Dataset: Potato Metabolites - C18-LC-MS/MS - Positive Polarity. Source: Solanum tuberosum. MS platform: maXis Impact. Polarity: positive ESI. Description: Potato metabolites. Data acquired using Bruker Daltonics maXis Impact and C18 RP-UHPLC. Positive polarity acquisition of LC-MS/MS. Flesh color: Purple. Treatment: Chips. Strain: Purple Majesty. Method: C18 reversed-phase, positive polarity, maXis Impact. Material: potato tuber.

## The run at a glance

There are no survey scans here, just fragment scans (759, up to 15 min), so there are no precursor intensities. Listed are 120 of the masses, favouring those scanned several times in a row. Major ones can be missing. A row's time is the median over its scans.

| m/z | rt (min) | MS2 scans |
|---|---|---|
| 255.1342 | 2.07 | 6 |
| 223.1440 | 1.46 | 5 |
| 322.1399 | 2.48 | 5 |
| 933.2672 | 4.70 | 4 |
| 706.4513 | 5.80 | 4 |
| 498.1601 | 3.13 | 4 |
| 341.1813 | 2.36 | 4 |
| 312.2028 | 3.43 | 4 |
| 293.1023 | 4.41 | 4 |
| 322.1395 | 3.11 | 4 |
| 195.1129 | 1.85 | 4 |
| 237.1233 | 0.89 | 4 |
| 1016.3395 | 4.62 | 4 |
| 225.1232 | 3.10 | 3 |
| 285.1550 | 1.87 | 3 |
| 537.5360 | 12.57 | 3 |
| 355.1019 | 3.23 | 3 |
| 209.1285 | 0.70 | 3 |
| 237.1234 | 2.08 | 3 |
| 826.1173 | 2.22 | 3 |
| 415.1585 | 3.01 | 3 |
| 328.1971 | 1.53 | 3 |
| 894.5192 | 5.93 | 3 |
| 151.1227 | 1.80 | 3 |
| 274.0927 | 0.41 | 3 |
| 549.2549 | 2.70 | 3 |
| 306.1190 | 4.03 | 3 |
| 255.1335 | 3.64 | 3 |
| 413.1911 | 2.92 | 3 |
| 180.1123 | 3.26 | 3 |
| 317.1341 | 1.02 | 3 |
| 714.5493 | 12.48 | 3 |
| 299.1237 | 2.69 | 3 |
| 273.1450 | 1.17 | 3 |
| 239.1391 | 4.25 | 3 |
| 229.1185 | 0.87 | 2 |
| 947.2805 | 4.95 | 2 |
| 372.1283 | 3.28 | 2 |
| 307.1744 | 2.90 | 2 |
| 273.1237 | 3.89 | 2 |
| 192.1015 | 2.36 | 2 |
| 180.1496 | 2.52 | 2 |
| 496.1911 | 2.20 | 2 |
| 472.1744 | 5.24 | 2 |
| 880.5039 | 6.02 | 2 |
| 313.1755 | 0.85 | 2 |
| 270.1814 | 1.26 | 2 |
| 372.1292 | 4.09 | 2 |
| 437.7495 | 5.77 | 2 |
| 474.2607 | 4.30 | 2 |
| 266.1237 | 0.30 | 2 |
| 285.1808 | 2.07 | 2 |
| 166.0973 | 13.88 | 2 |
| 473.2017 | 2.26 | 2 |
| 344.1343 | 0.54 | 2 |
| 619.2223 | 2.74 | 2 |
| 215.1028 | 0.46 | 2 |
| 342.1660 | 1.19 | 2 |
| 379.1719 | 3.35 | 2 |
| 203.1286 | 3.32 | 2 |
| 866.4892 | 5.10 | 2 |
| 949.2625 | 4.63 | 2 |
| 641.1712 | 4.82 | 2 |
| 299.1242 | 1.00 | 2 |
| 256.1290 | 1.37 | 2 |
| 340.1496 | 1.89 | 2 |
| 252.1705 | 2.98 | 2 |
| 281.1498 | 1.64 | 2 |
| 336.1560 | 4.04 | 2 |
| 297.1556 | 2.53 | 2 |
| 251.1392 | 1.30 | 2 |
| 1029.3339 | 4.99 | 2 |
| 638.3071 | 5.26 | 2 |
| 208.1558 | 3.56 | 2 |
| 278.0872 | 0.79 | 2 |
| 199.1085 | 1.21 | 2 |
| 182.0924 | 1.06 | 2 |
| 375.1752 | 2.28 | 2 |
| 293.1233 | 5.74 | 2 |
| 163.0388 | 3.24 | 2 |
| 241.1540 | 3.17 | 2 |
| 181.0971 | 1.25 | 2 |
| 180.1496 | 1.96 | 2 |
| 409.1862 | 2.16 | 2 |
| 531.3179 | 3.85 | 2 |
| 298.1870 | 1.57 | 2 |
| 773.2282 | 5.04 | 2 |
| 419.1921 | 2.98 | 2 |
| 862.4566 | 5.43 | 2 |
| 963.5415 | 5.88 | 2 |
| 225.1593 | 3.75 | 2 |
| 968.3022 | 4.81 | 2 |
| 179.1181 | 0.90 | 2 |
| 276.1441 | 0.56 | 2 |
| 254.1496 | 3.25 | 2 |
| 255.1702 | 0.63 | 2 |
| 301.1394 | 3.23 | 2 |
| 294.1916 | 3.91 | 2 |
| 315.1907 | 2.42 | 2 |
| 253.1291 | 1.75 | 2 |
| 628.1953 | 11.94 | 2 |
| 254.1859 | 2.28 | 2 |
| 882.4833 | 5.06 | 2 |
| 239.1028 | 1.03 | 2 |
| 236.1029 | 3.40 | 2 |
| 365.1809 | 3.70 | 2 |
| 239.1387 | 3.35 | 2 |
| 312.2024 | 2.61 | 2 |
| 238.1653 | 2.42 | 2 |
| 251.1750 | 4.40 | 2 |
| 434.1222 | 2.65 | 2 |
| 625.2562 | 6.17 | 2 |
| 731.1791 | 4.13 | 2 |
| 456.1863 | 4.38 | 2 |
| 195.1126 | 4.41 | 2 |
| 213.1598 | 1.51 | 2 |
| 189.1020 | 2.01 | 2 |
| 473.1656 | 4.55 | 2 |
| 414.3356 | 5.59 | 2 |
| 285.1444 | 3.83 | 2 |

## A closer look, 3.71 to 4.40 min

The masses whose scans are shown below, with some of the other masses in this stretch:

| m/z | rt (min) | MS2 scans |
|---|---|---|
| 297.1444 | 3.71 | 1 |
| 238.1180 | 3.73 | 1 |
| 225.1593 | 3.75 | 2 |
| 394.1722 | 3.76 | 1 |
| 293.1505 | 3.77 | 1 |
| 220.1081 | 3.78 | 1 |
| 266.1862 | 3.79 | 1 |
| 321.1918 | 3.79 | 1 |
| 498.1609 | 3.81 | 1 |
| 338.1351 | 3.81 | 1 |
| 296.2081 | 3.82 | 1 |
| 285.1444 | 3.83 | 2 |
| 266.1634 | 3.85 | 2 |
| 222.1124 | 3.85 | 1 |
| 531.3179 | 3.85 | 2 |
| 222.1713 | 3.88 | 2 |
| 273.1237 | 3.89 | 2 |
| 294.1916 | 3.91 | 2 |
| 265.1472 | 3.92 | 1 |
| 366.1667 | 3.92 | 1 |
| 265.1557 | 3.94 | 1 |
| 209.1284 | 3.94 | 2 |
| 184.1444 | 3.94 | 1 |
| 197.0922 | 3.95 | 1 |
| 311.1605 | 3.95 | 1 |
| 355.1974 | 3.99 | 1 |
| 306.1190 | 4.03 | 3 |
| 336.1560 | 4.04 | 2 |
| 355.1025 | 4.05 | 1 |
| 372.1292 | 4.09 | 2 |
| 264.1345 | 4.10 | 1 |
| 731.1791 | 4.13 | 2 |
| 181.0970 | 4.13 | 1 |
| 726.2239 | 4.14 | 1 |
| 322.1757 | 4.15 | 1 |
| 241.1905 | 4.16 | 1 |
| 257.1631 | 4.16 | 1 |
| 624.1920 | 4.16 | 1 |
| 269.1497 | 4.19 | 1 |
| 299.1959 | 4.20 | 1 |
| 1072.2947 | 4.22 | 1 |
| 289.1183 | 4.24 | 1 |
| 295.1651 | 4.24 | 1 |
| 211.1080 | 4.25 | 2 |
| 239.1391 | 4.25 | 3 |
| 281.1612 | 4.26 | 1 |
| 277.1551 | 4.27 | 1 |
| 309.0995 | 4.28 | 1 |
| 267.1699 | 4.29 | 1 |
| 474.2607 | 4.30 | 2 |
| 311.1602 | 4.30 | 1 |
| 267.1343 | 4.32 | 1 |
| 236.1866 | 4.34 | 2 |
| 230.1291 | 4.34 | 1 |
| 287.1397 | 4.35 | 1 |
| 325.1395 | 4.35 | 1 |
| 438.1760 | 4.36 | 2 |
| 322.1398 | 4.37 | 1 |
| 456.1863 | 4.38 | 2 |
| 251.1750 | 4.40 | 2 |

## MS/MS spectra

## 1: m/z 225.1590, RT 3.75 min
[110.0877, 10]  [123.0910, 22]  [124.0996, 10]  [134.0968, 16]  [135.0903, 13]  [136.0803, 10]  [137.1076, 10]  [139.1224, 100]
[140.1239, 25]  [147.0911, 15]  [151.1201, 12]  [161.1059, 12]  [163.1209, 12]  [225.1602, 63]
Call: Ion formula probably C12H21N2O2+. This scan alone may not settle the call. Estimated probability 0.80.
Assigned peaks:
225.1602 = precursor
161.1059 = C10H13N2+
147.0911 = C9H11N2+
139.1224 = C8H15N2+ (C4H6O2 lost)
137.1076 = C8H13N2+ (C4H8O2 lost)
134.0968 = C9H12N+ (C3H9NO2 lost)
123.0910 = C7H11N2+

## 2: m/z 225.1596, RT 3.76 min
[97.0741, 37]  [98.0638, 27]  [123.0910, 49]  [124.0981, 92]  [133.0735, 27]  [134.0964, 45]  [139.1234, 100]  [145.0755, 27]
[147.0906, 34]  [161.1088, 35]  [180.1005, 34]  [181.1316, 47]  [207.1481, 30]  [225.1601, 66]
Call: Ion formula probably C12H21N2O2+.

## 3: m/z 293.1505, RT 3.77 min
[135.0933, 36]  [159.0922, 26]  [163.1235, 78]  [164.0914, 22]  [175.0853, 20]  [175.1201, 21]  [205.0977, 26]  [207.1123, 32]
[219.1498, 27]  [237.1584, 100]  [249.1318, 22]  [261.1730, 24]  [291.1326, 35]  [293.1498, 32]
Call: Losses from the precursor: C2H2O3 to 219.1498. Formula: undetermined. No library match.

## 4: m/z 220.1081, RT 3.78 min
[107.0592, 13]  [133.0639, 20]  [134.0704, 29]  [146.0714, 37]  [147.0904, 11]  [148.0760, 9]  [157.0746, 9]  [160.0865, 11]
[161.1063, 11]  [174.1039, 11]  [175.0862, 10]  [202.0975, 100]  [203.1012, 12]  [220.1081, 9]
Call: Likely formula C11H13N3O2 ([M+H]+, ion C11H14N3O2+). Estimated probability 0.96.
Assigned peaks:
220.1081 = precursor
202.0975 = C11H12N3O+ (H2O lost)
175.0862 = C10H11N2O+ (CH3NO lost)
161.1063 = C10H13N2+ (CHNO2 lost)
160.0865 = C9H10N3+ (C2H4O2 lost)
147.0904 = C9H11N2+ (C2H3NO2 lost)
146.0714 = C8H8N3+ (C3H6O2 lost)
134.0704 = C7H8N3+ (C4H6O2 lost)
133.0639 = C9H9O+ (C2H5N3O lost)
107.0592 = C6H7N2+

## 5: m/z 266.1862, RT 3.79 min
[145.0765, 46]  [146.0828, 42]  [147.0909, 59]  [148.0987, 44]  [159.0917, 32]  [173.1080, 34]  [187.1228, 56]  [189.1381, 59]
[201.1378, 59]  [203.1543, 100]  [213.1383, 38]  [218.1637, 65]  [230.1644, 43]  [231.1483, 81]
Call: Ion formula probably C14H24N3O2+. Estimated probability 0.56.
Assigned peaks:
231.1483 = C14H19N2O+ (H2O + NH3 lost)
230.1644 = C14H20N3+ (2 H2O lost)
218.1637 = C13H20N3+ (CH4O2 lost)
213.1383 = C14H17N2+ (2 H2O + NH3 lost)
203.1543 = C13H19N2+ (CH5NO2 lost)
201.1378 = C13H17N2+
189.1381 = C12H17N2+ (C2H7NO2 lost)
187.1228 = C12H15N2+
173.1080 = C11H13N2+
148.0987 = C9H12N2+•
147.0909 = C9H11N2+
146.0828 = C9H10N2+•
145.0765 = C9H9N2+

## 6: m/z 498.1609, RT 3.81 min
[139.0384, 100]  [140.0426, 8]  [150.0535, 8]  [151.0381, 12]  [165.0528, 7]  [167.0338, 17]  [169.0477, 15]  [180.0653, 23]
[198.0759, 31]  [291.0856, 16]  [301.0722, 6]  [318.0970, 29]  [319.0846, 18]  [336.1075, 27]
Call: Likely formula C22H27NO12 ([M+H]+, ion C22H28NO12+). Estimated probability 0.92. Likely class: Flavonoids.
Assigned peaks:
336.1075 = C16H18NO7+
318.0970 = C16H16NO6+
301.0722 = C16H13O6+
291.0856 = C15H15O6+
198.0759 = C9H12NO4+
180.0653 = C9H10NO3+
167.0338 = C8H7O4+
151.0381 = C8H7O3+
139.0384 = C7H7O3+

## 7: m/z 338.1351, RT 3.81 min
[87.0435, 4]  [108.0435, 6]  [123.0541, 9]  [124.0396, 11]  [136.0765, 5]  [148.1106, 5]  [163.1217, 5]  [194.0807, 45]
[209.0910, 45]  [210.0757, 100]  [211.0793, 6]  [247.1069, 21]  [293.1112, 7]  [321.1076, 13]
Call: Ion formula C15H20N3O6+; adduct and structure open. Estimated probability 0.97.
Assigned peaks:
321.1076 = C15H17N2O6+ (NH3 lost)
293.1112 = C14H17N2O5+ (CH3NO lost)
247.1069 = C13H15N2O3+ (C2H5NO3 lost)
210.0757 = C10H12NO4+
209.0910 = C10H13N2O3+
194.0807 = C10H12NO3+
163.1217 = C10H15N2+
136.0765 = C8H10NO+
124.0396 = C6H6NO2+
123.0541 = C6H7N2O+
108.0435 = C6H6NO+
87.0435 = C4H7O2+

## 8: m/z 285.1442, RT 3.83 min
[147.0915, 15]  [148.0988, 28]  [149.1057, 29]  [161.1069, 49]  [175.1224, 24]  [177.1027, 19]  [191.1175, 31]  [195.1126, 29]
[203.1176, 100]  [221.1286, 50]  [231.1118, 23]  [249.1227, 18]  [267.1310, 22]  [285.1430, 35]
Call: Likely formula C13H20N2O5 ([M+H]+, ion C13H21N2O5+). Estimated probability 0.92.
Assigned peaks:
285.1430 = precursor
249.1227 = C13H17N2O3+ (2 H2O lost)
231.1118 = C13H15N2O2+ (3 H2O lost)
221.1286 = C12H17N2O2+ (CH2O2 + H2O lost)
203.1176 = C12H15N2O+
195.1126 = C10H15N2O2+ (C3H6O3 lost)
191.1175 = C11H15N2O+ (C2H6O4 lost)
177.1027 = C10H13N2O+
175.1224 = C11H15N2+
161.1069 = C10H13N2+
148.0988 = C9H12N2+•
147.0915 = C9H11N2+

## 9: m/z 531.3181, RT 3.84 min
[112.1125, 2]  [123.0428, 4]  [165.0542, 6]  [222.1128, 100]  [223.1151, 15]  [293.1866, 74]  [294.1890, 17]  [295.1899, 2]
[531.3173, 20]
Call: Likely Kukoamine A, O=C(CCc1ccc(O)c(O)c1)NCCCNCCCCNCCCNC(=O)CCc1ccc(O)c(O)c1 (C28H42N4O6, [M+H]+). Estimated probability 0.80.
Candidates for C28H42N4O6 [M+H]+, with the chance of each:
0.80 Kukoamine A, O=C(CCc1ccc(O)c(O)c1)NCCCNCCCCNCCCNC(=O)CCc1ccc(O)c(O)c1
0.14 Kukoamine B, NCCCN(CCCCNCCCNC(=O)CCc1ccc(O)c(O)c1)C(=O)CCc1ccc(O)c(O)c1
0.06 other
Assigned peaks:
531.3173 = precursor
293.1866 = C16H25N2O3+ (piece *CCCCNCCCNC(=O)CCc1ccc(O)c(O)c1)
222.1128 = C12H16NO3+ (piece *CCCNC(=O)CCc1ccc(O)c(O)c1)
165.0542 = C9H9O3+ (piece *C(=O)CCc1ccc(O)c(O)c1)

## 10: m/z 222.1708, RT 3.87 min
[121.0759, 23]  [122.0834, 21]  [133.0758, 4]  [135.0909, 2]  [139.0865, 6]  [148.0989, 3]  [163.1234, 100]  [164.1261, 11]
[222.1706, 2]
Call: Likely formula C11H19N5 ([M+H]+, ion C11H20N5+). Estimated probability 0.99.
Assigned peaks:
222.1706 = precursor
163.1234 = C10H15N2+ (CH5N3 lost)
133.0758 = C8H9N2+ (C3H11N3 lost)
122.0834 = C7H10N2+•
121.0759 = C7H9N2+

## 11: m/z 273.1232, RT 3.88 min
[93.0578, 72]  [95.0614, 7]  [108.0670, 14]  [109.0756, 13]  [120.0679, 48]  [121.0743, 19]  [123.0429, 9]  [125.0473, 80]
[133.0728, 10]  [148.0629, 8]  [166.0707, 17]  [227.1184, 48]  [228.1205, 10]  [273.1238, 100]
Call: Likely formula C15H16N2O3 ([M+H]+, ion C15H17N2O3+). Estimated probability 0.92.
Assigned peaks:
273.1238 = precursor
227.1184 = C14H15N2O+ (CH2O2 lost)
125.0473 = C6H7NO2+•
123.0429 = C7H7O2+
120.0679 = C7H8N2+•
109.0756 = C6H9N2+
108.0670 = C6H8N2+•
93.0578 = C6H7N+•

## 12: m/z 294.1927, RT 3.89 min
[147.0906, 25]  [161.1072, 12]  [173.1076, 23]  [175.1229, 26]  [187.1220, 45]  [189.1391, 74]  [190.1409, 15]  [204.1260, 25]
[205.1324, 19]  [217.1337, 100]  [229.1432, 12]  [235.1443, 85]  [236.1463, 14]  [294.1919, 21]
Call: Likely formula C14H23N5O2 ([M+H]+, ion C14H24N5O2+). This scan alone may not settle the call. Estimated probability 0.82.
Assigned peaks:
294.1919 = precursor
235.1443 = C13H19N2O2+ (CH5N3 lost)
229.1432 = C13H17N4+
217.1337 = C13H17N2O+ (CH7N3O lost)
205.1324 = C12H17N2O+ (C2H7N3O lost)
204.1260 = C12H16N2O+•
189.1391 = C12H17N2+
187.1220 = C12H15N2+
175.1229 = C11H15N2+
173.1076 = C11H13N2+
161.1072 = C10H13N2+
147.0906 = C9H11N2+

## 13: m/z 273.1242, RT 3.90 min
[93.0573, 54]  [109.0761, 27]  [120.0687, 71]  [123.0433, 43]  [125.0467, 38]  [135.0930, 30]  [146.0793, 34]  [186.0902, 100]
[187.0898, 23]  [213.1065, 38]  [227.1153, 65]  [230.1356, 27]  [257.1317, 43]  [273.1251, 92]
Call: Likely formula C15H16N2O3 ([M+H]+, ion C15H17N2O3+).

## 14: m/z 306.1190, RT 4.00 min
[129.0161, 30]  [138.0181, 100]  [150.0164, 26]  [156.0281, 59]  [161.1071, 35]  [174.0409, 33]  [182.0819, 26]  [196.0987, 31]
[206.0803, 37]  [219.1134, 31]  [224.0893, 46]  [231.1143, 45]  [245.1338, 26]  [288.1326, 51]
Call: Ion formula probably C12H20NO8+. This scan alone may not settle the call.

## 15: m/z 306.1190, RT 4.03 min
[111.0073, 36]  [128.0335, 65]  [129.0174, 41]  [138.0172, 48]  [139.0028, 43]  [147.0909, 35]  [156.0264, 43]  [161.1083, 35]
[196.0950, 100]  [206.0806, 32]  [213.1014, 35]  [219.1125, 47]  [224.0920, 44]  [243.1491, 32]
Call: Ion formula probably C12H20NO8+. This scan alone may not settle the call. Estimated probability 0.72.
Assigned peaks:
224.0920 = C11H14NO4+
206.0806 = C11H12NO3+
138.0172 = C6H4NO3+
129.0174 = C5H5O4+
128.0335 = C5H6NO3+
111.0073 = C5H3O3+

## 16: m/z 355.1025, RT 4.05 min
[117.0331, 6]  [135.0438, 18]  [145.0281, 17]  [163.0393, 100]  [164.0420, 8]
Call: [M+H]+ of Chlorogenic Acid (C16H18O9); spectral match. O=C(C=Cc1ccc(O)c(O)c1)OC1CC(O)(C(=O)O)CC(O)C1O The isomer Cryptochlorogenic acid (O=C(C=Cc1ccc(O)c(O)c1)OC1C(O)CC(O)(C(=O)O)CC1O) fits about as well.
Assigned peaks:
163.0393 = C9H7O3+
145.0281 = C9H5O2+
135.0438 = C8H7O2+
117.0331 = C8H5O+

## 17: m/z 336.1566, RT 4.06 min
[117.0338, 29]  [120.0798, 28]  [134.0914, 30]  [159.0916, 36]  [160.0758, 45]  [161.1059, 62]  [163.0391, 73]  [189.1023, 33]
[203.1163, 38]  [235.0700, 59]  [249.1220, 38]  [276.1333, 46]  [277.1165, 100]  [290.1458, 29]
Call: Formula: undetermined. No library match.

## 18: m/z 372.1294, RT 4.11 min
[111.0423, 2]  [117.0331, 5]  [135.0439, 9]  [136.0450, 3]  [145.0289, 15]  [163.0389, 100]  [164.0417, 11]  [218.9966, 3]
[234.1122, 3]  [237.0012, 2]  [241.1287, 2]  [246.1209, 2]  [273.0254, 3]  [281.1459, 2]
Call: Appears at about the same time as scan 16, and the two masses fit one molecule, C16H18O9, as [M+H]+ there and [M+NH4]+ here. [M+NH4]+ of C16H18O9; a weak lead is Chlorogenic Acid, O=C(C=Cc1ccc(O)c(O)c1)OC1CC(O)(C(=O)O)CC(O)C1O or something close to it. This ion alone may not settle the call. Estimated probability 0.63.
Assigned peaks:
163.0389 = C9H7O3+
145.0289 = C9H5O2+
135.0439 = C8H7O2+
117.0331 = C8H5O+

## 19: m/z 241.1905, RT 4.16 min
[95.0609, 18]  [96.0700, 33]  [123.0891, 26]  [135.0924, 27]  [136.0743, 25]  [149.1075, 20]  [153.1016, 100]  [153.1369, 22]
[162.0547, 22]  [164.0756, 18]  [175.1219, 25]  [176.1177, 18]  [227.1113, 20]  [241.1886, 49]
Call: Likely formula C13H24N2O2 ([M+H]+, ion C13H25N2O2+). Some main peaks are unassigned, so the spectrum may be mixed.

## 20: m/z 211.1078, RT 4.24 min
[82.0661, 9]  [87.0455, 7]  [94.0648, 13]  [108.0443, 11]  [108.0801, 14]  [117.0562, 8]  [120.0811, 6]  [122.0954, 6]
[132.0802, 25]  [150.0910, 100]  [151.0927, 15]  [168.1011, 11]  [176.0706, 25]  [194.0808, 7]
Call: Ion formula C10H15N2O3+; adduct and structure open. Estimated probability 1.00.
Assigned peaks:
194.0808 = C10H12NO3+ (NH3 lost)
176.0706 = C10H10NO2+ (H2O + NH3 lost)
168.1011 = C9H14NO2+ (HNCO lost)
150.0910 = C9H12NO+ (CH3NO2 lost)
132.0802 = C9H10N+ (CH5NO3 lost)
122.0954 = C8H12N+ (C2H3NO3 lost)
120.0811 = C8H10N+ (C2H5NO3 lost)
108.0801 = C7H10N+
108.0443 = C6H6NO+
94.0648 = C6H8N+
82.0661 = C5H8N+

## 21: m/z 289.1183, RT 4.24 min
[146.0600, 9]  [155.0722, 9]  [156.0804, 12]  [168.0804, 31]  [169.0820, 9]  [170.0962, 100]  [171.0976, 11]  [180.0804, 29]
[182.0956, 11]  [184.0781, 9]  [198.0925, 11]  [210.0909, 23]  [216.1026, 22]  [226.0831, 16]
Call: Likely formula C15H16N2O4 ([M+H]+, ion C15H17N2O4+). Estimated probability 0.97.
Candidates for C15H16N2O4 [M+H]+, with the chance of each:
0.49 O=C(O)CCC1NC(C(=O)O)Cc2c1[nH]c1ccccc21
0.09 O=C(O)CCC1(C(=O)O)NCCc2c1[nH]c1ccccc21
0.42 other
Assigned peaks:
216.1026 = C13H14NO2+ (C2H3NO2 lost)
210.0909 = C14H12NO+ (CH5NO3 lost)
198.0925 = C13H12NO+ (C2H5NO3 lost)
182.0956 = C13H12N+
180.0804 = C13H10N+
170.0962 = C12H12N+
168.0804 = C12H10N+
156.0804 = C11H10N+
146.0600 = C9H8NO+

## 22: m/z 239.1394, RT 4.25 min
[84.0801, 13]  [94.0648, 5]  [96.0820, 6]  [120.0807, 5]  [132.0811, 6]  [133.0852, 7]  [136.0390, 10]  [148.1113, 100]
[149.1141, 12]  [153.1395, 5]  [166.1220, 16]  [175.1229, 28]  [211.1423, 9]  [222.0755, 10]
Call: Likely formula C12H18N2O3 ([M+H]+, ion C12H19N2O3+). Estimated probability 0.81. Likely class: Carboxylic acids and derivatives.
Candidates for C12H18N2O3 [M+H]+, with the chance of each:
0.17 2-amino-6-(2-formyl-5-methylpyrrol-1-yl)hexanoic acid, Cc1ccc(C=O)n1CCCCC(N)C(=O)O (in silico)
0.83 other
Assigned peaks:
175.1229 = C11H15N2+ (CH2O2 + H2O lost)
166.1220 = C10H16NO+ (C2H3NO2 lost)
153.1395 = C9H17N2+ (C3H2O3 lost)
148.1113 = C10H14N+ (C2H5NO3 lost)
136.0390 = C7H6NO2+
132.0811 = C9H10N+
120.0807 = C8H10N+
94.0648 = C6H8N+
84.0801 = C5H10N+

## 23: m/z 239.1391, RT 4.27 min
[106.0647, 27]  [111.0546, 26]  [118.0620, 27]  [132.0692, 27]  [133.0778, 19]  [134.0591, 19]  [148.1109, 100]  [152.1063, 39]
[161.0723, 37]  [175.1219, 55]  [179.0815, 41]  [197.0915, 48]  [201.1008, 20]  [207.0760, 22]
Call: Likely formula C12H18N2O3 ([M+H]+, ion C12H19N2O3+). This scan alone may not settle the call. Estimated probability 0.79.
Candidates for C12H18N2O3 [M+H]+, with the chance of each:
0.13 2-amino-6-(2-formyl-5-methylpyrrol-1-yl)hexanoic acid, Cc1ccc(C=O)n1CCCCC(N)C(=O)O (in silico)
0.87 other
Assigned peaks:
197.0915 = C9H13N2O3+ (C3H6 lost)
179.0815 = C9H11N2O2+ (C3H8O lost)
175.1219 = C11H15N2+ (CH2O2 + H2O lost)
152.1063 = C9H14NO+ (C3H5NO2 lost)
148.1109 = C10H14N+ (C2H5NO3 lost)
134.0591 = C8H8NO+
132.0692 = C8H8N2+•
111.0546 = C5H7N2O+
106.0647 = C7H8N+

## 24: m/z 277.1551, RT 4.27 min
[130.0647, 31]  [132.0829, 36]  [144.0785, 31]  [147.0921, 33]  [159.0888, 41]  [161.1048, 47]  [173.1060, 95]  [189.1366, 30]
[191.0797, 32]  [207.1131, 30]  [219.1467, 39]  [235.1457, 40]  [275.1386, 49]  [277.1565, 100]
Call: Ion formula probably C15H21N2O3+. Estimated probability 0.63.
Assigned peaks:
277.1565 = precursor
235.1457 = C13H19N2O2+ (C2H2O lost)
207.1131 = C11H15N2O2+ (C4H6O lost)
173.1060 = C11H13N2+
147.0921 = C9H11N2+
130.0647 = C9H8N+

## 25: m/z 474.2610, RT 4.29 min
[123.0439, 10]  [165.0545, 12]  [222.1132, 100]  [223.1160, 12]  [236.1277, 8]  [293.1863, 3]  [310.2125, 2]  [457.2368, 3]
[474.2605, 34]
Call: Likely Di-dihydrocaffeoyl spermidine, O=C(CCc1ccc(O)c(O)c1)NCCCCNCCCNC(=O)CCc1ccc(O)c(O)c1 (C25H35N3O6, [M+H]+). Estimated probability 0.80.
Candidates for C25H35N3O6 [M+H]+, with the chance of each:
0.80 Di-dihydrocaffeoyl spermidine, O=C(CCc1ccc(O)c(O)c1)NCCCCNCCCNC(=O)CCc1ccc(O)c(O)c1
0.06 NCCCCN(CCCNC(=O)CCc1ccc(O)c(O)c1)C(=O)CCc1ccc(O)c(O)c1
0.03 NCCCNCCCCN(C(=O)CCc1ccc(O)c(O)c1)C(=O)CCc1ccc(O)c(O)c1
0.03 NCCCN(CCCCNC(=O)CCc1ccc(O)c(O)c1)C(=O)CCc1ccc(O)c(O)c1
0.08 other
Assigned peaks:
474.2605 = precursor
236.1277 = C13H18NO3+ (piece *CCCCNC(=O)CCc1ccc(O)c(O)c1)
222.1132 = C12H16NO3+ (piece *CCCNC(=O)CCc1ccc(O)c(O)c1)
165.0545 = C9H9O3+ (piece *C(=O)CCc1ccc(O)c(O)c1)
123.0439 = C7H7O2+ (piece *Cc1ccc(O)c(O)c1)

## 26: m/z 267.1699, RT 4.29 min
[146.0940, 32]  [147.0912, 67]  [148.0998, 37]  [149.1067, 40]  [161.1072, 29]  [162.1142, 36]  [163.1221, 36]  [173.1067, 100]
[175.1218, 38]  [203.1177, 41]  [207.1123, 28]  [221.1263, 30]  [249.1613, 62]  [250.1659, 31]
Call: Ion formula probably C14H23N2O3+. Estimated probability 0.63.
Assigned peaks:
249.1613 = C14H21N2O2+ (H2O lost)
207.1123 = C11H15N2O2+ (C3H8O lost)
203.1177 = C12H15N2O+
175.1218 = C11H15N2+ (C3H8O3 lost)
173.1067 = C11H13N2+
163.1221 = C10H15N2+
162.1142 = C10H14N2+•
161.1072 = C10H13N2+
149.1067 = C9H13N2+
148.0998 = C9H12N2+•
147.0912 = C9H11N2+

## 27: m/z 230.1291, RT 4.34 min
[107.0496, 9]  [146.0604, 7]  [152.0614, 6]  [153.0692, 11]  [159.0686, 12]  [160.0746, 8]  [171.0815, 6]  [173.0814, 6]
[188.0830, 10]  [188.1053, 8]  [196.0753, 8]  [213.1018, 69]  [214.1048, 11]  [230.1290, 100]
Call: Likely formula C13H15N3O ([M+H]+, ion C13H16N3O+). Estimated probability 0.94.
Assigned peaks:
230.1290 = precursor
213.1018 = C13H13N2O+ (NH3 lost)
188.0830 = C10H10N3O+ (C3H6 lost)
171.0815 = C12H11O+ (CH5N3 lost)
160.0746 = C10H10NO+ (C3H6N2 lost)
159.0686 = C10H9NO+•
153.0692 = C12H9+ (CH7N3O lost)
146.0604 = C9H8NO+ (C4H8N2 lost)
107.0496 = C7H7O+

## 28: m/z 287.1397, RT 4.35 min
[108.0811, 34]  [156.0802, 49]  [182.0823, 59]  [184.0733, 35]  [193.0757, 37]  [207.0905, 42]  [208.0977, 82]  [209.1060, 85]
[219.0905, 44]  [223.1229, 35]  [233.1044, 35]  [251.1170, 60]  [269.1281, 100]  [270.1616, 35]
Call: Losses from the precursor: H2O to 269.1281, 2 H2O to 251.1170, CH2O2 + H2O to 223.1229. Formula candidates: C16H19N2O3+ 0.65. Top candidate: [M+H]+ of C16H18N2O3. If C16H19N2O3+: assigned ions: 269.1281 C16H17N2O2+, 251.1170 C16H15N2O+, 223.1229 C15H15N2+, 219.0905 C15H11N2+, 209.1060 C14H13N2+, 208.0977 C11H14NO3+, 207.0905 C14H11N2+, 193.0757 C13H9N2+, 182.0823 C9H12NO3+, 156.0802 C11H10N+, 108.0811 C7H10N+. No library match.

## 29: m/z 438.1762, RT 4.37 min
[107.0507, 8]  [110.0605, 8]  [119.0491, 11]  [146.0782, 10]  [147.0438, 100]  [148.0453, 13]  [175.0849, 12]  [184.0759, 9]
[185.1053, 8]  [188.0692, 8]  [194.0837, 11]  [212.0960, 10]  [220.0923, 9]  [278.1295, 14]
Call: Likely formula C21H24O9 ([M+NH4]+, ion C21H28NO9+). This scan alone may not settle the call. Estimated probability 0.71.
Assigned peaks:
278.1295 = C19H18O2+•
188.0692 = C11H10NO2+
184.0759 = C12H10NO+
147.0438 = C9H7O2+
119.0491 = C8H7O+

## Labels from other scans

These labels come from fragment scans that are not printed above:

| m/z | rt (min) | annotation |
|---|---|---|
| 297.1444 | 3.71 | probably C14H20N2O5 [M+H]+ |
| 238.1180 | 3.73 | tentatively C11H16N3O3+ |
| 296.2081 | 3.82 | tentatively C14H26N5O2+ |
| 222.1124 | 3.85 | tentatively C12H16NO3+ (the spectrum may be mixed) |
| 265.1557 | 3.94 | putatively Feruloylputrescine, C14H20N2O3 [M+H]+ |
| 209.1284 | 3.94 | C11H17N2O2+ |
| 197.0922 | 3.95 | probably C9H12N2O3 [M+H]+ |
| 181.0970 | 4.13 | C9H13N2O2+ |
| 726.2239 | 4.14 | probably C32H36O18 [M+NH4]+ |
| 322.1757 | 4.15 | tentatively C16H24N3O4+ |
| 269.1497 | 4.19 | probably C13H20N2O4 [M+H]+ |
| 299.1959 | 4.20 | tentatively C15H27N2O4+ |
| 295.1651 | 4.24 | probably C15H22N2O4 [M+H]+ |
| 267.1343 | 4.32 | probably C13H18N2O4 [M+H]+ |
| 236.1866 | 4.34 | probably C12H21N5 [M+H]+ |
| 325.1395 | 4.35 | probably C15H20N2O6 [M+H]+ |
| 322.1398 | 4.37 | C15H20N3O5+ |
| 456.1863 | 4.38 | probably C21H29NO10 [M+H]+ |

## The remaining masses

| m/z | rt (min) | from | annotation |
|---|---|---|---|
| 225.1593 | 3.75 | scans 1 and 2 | tentatively C12H21N2O2+ |
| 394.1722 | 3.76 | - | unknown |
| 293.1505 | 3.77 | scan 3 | unknown |
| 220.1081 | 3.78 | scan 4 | probably C11H13N3O2 [M+H]+ |
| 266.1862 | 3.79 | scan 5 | tentatively C14H24N3O2+ |
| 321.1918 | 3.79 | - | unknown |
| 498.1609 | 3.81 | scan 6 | probably C22H27NO12 [M+H]+ |
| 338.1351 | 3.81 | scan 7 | C15H20N3O6+ |
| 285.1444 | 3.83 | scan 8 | probably C13H20N2O5 [M+H]+ |
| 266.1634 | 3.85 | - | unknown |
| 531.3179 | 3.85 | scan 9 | likely Kukoamine A, C28H42N4O6 [M+H]+ |
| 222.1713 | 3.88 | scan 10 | probably C11H19N5 [M+H]+ |
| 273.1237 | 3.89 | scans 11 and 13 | probably C15H16N2O3 [M+H]+ |
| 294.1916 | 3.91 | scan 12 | probably C14H23N5O2 [M+H]+ |
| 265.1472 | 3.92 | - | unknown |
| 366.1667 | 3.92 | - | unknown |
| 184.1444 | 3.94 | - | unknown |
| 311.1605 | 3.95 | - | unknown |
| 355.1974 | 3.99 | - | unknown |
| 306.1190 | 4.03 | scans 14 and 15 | tentatively C12H20NO8+ |
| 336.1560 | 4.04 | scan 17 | unknown |
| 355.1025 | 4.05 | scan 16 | putatively Chlorogenic Acid or an isomer, C16H18O9 [M+H]+ |
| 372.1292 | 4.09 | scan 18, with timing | probably [M+NH4]+ of the molecule that gives 355.1025 (putatively Chlorogenic Acid or an isomer) |
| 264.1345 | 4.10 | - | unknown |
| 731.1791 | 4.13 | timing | probably [2M+Na]+ of the molecule that gives 355.1025 (putatively Chlorogenic Acid or an isomer) |
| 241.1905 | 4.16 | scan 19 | probably C13H24N2O2 [M+H]+ (the spectrum may be mixed) |
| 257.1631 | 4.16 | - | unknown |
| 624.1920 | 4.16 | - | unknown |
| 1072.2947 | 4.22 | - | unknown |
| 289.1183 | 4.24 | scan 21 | probably C15H16N2O4 [M+H]+ |
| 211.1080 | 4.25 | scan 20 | C10H15N2O3+ |
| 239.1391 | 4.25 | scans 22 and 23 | probably C12H18N2O3 [M+H]+ |
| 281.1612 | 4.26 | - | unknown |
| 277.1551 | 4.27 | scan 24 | tentatively C15H21N2O3+ |
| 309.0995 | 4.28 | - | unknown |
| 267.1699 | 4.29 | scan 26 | tentatively C14H23N2O3+ |
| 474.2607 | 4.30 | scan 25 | likely Di-dihydrocaffeoyl spermidine, C25H35N3O6 [M+H]+ |
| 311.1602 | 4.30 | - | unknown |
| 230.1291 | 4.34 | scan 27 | probably C13H15N3O [M+H]+ |
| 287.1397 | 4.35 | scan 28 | unknown |
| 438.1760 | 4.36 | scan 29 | probably C21H24O9 [M+NH4]+ |
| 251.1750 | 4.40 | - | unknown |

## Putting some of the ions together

- At 4.05 min, 3 masses probably come from one molecule, putatively Chlorogenic Acid or an isomer (C16H18O9): 355.1025 [M+H]+, 372.1292 [M+NH4]+ and 731.1791 [2M+Na]+.